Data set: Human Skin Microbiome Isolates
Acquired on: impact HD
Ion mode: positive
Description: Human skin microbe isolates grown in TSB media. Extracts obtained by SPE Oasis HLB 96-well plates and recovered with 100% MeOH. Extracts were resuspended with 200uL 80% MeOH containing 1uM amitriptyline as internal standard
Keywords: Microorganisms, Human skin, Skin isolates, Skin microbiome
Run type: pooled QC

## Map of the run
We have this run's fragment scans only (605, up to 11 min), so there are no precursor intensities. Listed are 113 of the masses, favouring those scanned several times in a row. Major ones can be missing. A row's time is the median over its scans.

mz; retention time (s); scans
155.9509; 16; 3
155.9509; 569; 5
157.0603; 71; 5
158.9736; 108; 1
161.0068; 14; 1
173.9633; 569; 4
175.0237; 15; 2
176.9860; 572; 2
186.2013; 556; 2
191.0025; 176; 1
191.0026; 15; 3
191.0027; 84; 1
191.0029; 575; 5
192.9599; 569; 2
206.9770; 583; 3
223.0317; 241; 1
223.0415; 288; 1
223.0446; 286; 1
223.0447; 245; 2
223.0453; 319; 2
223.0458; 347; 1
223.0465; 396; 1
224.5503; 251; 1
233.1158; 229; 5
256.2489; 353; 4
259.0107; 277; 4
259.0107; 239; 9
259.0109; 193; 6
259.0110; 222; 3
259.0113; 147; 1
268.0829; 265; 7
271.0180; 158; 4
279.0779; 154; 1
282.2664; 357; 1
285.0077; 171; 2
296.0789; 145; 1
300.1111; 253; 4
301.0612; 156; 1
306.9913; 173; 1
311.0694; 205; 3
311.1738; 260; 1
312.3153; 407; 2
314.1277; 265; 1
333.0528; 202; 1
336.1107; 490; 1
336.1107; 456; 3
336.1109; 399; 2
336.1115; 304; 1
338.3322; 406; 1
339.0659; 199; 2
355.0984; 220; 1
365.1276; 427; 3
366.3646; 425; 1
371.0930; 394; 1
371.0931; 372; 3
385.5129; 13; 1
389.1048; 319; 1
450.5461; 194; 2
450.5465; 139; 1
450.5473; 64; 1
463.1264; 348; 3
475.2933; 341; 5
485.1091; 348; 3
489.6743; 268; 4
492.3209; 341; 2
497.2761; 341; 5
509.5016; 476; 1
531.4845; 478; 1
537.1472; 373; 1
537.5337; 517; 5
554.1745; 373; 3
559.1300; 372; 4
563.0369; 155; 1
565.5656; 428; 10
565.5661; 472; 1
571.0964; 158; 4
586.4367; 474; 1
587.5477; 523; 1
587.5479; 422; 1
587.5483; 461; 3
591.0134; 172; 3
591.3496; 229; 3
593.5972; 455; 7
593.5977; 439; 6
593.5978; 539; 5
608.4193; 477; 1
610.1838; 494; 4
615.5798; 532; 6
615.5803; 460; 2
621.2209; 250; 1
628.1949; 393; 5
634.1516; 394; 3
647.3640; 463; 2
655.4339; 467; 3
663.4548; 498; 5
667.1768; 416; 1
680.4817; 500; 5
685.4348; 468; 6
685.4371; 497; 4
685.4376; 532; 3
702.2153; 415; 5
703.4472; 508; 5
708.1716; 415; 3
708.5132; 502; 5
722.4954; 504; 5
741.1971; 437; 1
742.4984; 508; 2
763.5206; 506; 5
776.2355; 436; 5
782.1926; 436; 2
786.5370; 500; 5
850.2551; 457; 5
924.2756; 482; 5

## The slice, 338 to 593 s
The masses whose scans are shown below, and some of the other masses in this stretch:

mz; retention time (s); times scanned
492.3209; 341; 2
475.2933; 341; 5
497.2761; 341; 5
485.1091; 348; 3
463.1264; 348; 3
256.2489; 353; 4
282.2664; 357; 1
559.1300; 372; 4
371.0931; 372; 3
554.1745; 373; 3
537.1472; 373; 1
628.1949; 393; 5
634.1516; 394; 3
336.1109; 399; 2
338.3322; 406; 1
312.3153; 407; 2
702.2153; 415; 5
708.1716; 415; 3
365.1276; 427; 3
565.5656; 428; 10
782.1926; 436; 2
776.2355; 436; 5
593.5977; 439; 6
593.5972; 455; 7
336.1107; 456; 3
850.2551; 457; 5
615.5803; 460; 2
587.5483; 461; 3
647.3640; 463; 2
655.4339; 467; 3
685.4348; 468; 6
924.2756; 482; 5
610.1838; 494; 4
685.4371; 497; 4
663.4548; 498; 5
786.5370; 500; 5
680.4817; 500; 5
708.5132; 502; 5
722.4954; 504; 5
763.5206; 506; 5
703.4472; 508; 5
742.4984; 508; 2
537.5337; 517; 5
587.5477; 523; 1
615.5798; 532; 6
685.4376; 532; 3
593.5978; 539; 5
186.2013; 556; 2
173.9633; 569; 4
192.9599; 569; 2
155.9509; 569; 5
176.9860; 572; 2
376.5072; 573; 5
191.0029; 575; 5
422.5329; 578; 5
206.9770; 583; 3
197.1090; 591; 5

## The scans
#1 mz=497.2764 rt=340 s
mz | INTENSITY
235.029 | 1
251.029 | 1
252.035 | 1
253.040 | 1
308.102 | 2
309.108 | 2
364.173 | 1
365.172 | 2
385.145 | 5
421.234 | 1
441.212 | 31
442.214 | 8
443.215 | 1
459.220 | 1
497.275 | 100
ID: Ion formula probably C26H34N8NaO+. This scan alone may not settle the call.
Annotated peaks: 441.212: C22H26N8NaO+ (loss of C4H8); 497.275: C26H34N8NaO+ (precursor)

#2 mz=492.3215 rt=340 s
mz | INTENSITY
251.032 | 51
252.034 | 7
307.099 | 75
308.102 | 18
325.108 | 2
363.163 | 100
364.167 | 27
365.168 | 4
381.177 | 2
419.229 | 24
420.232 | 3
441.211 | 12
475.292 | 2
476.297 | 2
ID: Ion formula probably C26H38N9O+. Another ion of the same compound would help confirm this. Some main peaks are unassigned, so the spectrum may be mixed.

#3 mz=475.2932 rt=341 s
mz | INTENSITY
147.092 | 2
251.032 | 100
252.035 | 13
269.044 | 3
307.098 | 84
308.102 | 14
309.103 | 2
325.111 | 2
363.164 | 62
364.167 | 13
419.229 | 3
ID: Ion formula probably C26H35N8O+. Another ion of the same compound would help confirm this. Some main peaks are unassigned, so the spectrum may be mixed.

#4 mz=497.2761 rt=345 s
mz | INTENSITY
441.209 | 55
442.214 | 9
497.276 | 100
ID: Ion formula probably C26H34N8NaO+. This scan alone may not settle the call.

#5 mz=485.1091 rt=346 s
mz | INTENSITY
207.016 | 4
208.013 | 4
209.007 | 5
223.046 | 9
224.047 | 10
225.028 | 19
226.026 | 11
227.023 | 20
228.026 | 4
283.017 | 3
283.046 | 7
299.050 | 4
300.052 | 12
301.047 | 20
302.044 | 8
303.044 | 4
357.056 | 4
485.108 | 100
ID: Likely siloxane background ion. This scan alone may not settle the call.

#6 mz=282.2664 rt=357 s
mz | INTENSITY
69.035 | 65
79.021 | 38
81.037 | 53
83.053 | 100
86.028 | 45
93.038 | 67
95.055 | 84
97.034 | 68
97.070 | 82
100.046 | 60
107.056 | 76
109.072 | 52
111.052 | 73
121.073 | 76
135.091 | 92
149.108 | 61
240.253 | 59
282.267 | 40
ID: Formula: undetermined. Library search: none.

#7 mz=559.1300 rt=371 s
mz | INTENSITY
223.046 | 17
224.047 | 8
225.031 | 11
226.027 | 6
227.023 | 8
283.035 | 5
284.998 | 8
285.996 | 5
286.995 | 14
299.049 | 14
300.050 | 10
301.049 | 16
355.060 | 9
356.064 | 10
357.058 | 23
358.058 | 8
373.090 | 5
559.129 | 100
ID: Ion formula probably C26H25ClN6NaO3S+. This scan alone may not settle the call.
Structure candidates for C26H25ClN6O3S [M+Na]+, most likely first: N#CCCN(C1CCCC1)S(=O)(=O)c1ccc(Nc2ncc3c(n2)-c2ccc(Cl)cc2NC(=O)C3)cc1: 0.08; [C-]#[N+]CCN(C1CCCC1)S(=O)(=O)c1ccc(Nc2ncc3c(n2)-c2ccc(Cl)cc2NC(=O)C3)cc1: 0.03; something else: 0.89
Annotated peaks: 223.046: C6H9ClN6Na+; 559.129: C26H25ClN6NaO3S+ (precursor)

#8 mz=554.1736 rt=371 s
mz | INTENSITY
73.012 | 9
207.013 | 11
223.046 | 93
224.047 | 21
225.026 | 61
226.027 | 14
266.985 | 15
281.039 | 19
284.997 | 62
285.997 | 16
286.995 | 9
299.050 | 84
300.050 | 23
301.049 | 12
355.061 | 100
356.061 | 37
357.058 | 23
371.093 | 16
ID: Ion formula probably C26H29ClN7O3S+. Another ion of the same compound would help confirm this.
Annotated peaks: 355.061: C15H11N6O3S+ (loss of C11H18ClN)

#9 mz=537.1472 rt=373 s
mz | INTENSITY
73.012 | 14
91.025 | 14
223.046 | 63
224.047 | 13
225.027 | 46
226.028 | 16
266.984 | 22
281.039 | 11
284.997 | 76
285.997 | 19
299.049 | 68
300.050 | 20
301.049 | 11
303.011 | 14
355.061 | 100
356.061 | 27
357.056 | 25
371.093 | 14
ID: Ion formula probably C26H26ClN6O3S+. Another ion of the same compound would help confirm this.
Annotated peaks: 301.049: C14H10ClN4O2+; 355.061: C15H11N6O3S+ (loss of C11H15Cl)

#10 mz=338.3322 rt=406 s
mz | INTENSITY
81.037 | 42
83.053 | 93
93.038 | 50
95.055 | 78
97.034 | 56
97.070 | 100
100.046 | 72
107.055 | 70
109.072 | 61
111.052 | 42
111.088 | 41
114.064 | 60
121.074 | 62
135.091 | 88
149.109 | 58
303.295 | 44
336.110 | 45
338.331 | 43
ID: Precursor loses H2O + NH3 to 303.295. Formula: undetermined. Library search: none.

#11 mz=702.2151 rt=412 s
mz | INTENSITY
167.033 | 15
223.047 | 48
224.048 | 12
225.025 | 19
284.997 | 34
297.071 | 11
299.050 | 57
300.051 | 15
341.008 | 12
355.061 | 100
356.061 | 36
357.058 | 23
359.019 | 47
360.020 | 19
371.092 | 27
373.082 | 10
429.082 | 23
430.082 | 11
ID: Candidate ion formulas, none certain: C30H35F3N3O13+, score 0.85; C32H36N3O15+, score 0.13. If right, neutral C30H34F3N3O13, [M+H]+. If C30H35F3N3O13+: peaks explained: 284.997 C7H4F3N2O7+, 223.047 C11H6F3N2+. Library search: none.

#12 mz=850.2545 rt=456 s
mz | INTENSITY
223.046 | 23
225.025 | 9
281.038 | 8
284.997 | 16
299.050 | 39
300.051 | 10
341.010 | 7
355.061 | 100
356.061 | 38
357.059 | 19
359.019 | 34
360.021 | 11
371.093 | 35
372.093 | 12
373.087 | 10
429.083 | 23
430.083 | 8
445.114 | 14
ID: Ion formula probably C42H44NO18+. Another ion of the same compound would help confirm this.
Annotated peaks: 225.025: C6H9O9+; 357.059: C18H13O8+; 372.093: C15H18NO10+; 429.083: C21H17O10+; 430.083: C13H20NO15+; 445.114: C22H21O10+

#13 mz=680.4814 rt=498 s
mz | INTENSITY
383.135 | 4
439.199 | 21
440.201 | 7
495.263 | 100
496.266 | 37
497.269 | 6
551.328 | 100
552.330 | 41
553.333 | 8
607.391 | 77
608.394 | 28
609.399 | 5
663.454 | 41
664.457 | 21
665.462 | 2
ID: Likely Tris(2,4-di-tert-butylphenyl)phosphate, CC(C)(C)c1ccc(OP(=O)(Oc2ccc(C(C)(C)C)cc2C(C)(C)C)Oc2ccc(C(C)(C)C)cc2C(C)(C)C)c(C(C)(C)C)c1 or a close isomer (C42H63O4P, [M+NH4]+).

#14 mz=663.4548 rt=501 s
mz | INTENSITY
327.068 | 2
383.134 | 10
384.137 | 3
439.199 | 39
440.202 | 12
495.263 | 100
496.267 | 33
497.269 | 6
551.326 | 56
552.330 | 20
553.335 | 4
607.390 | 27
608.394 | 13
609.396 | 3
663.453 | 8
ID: Comes out with scan 13, and the two masses fit one molecule, C42H63O4P, as [M+NH4]+ there and [M+H]+ here. The ion is then C42H64O4P+.

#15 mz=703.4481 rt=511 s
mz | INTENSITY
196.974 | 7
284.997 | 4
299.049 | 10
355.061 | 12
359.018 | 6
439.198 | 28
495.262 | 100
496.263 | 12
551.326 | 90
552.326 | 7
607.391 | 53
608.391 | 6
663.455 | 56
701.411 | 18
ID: Ion formula probably C42H65NaO5P+.
Annotated peaks: 495.262: C28H41NaO4P+; 551.326: C32H49NaO4P+ (loss of C10H16O); 663.455: C42H64O4P+ (loss of HNaO)

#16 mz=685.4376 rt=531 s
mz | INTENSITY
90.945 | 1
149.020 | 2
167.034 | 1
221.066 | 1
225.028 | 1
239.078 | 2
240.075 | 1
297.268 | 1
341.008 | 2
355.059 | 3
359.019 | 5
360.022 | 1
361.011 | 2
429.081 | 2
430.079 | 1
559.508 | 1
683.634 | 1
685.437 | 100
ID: Ion formula probably C42H63NaO4P+. Another ion of the same compound would help confirm this.

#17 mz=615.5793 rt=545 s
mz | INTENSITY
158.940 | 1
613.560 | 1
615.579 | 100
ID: Likely inorganic or metal-containing ion. This scan alone may not settle the call.

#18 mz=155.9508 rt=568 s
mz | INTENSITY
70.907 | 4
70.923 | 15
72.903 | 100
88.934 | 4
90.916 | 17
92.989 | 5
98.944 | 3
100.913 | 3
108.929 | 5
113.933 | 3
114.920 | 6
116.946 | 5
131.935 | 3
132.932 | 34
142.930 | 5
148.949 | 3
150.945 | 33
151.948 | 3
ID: Likely inorganic or metal-containing ion.

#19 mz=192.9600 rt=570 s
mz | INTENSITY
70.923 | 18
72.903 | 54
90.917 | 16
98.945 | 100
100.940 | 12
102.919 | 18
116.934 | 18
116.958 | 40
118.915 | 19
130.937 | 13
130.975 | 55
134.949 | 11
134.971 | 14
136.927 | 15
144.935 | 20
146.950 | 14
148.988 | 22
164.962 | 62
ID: Likely inorganic or metal-containing ion.

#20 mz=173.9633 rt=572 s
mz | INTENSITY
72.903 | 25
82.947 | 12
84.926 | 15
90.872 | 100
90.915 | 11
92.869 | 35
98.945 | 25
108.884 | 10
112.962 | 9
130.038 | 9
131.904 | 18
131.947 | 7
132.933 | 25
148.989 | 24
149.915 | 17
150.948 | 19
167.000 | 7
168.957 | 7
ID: Likely inorganic or metal-containing ion.

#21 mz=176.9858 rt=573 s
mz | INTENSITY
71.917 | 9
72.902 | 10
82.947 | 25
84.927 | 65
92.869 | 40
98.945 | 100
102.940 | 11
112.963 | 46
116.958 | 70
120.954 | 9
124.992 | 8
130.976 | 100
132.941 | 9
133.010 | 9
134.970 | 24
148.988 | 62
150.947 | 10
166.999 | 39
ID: Likely inorganic or metal-containing ion.

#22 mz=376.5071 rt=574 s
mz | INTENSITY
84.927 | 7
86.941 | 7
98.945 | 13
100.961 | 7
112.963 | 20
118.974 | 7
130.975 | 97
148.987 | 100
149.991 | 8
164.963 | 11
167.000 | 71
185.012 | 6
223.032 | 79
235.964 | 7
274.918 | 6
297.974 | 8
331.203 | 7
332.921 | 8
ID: Likely inorganic or metal-containing ion. This scan alone may not settle the call.

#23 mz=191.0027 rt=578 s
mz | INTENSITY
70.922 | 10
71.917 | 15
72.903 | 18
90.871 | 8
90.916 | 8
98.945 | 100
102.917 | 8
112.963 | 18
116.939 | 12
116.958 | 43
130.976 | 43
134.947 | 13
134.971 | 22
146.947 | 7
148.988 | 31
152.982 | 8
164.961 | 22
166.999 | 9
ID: Likely inorganic or metal-containing ion.

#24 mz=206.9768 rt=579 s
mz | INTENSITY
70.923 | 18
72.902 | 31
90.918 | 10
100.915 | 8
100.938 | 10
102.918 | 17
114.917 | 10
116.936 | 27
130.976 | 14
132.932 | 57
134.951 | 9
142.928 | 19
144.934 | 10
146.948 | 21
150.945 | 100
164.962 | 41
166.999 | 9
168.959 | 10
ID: Likely inorganic or metal-containing ion.

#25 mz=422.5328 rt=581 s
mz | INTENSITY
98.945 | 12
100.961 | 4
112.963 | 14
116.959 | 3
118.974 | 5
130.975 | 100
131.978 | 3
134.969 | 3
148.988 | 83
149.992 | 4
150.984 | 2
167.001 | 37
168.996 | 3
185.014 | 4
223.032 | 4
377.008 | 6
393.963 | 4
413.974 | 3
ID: Likely inorganic or metal-containing ion.

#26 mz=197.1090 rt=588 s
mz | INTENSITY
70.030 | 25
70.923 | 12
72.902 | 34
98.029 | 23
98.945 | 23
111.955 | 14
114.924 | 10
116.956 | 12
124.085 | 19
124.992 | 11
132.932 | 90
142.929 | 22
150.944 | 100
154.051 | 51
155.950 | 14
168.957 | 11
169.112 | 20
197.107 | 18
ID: Likely inorganic or metal-containing ion. This scan alone may not settle the call.

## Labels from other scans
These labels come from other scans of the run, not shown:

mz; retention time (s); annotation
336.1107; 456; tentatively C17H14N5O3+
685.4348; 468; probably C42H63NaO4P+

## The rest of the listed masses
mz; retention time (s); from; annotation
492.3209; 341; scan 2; tentatively C26H38N9O+ (the spectrum may be mixed)
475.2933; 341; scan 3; tentatively C26H35N8O+ (the spectrum may be mixed)
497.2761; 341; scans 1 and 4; tentatively C26H34N8NaO+
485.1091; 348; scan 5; probably a siloxane background ion
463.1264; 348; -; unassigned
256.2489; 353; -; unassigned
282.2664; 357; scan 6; unassigned
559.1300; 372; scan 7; tentatively C26H25ClN6NaO3S+
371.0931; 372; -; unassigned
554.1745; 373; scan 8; tentatively C26H29ClN7O3S+
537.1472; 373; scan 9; tentatively C26H26ClN6O3S+
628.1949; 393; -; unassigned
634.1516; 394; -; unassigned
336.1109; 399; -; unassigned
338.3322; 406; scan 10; unassigned
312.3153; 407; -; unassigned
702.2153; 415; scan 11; unassigned
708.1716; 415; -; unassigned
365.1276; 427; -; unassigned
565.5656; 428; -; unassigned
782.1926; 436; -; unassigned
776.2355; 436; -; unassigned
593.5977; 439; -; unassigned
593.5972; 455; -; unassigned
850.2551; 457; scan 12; tentatively C42H44NO18+
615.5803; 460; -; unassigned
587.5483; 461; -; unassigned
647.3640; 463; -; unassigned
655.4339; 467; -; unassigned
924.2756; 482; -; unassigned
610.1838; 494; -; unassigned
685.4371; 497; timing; probably [M+Na]+ of the molecule that gives 680.4817 (likely Tris(2,4-di-tert-butylphenyl)phosphate or an isomer), usually a lab contaminant
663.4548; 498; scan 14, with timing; probably [M+H]+ of the molecule that gives 680.4817 (likely Tris(2,4-di-tert-butylphenyl)phosphate or an isomer), usually a lab contaminant
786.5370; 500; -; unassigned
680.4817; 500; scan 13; likely Tris(2,4-di-tert-butylphenyl)phosphate or an isomer, C42H63O4P [M+NH4]+, usually a lab contaminant
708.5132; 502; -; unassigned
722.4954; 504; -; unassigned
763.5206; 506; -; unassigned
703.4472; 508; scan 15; tentatively C42H65NaO5P+
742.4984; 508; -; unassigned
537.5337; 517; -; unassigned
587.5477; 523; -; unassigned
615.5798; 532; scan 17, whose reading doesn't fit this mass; unassigned
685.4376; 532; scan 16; tentatively C42H63NaO4P+
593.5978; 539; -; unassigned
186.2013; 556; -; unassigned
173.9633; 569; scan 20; probably an inorganic or metal-containing ion
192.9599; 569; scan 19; probably an inorganic or metal-containing ion
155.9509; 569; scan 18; probably an inorganic or metal-containing ion
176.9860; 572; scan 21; probably an inorganic or metal-containing ion
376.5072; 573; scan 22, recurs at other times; probably an inorganic or metal-containing ion (perhaps background, or a peak's tail)
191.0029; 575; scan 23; probably an inorganic or metal-containing ion
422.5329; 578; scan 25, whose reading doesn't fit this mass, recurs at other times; unassigned (perhaps background, or a peak's tail)
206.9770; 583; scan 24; probably an inorganic or metal-containing ion
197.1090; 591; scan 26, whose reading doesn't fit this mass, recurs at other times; unassigned (perhaps background, or a peak's tail)

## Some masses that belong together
- At 500 s, 3 masses probably come from one molecule, likely Tris(2,4-di-tert-butylphenyl)phosphate or an isomer (C42H63O4P), usually a lab contaminant: 680.4817 [M+NH4]+, 663.4548 [M+H]+ and 685.4371 [M+Na]+.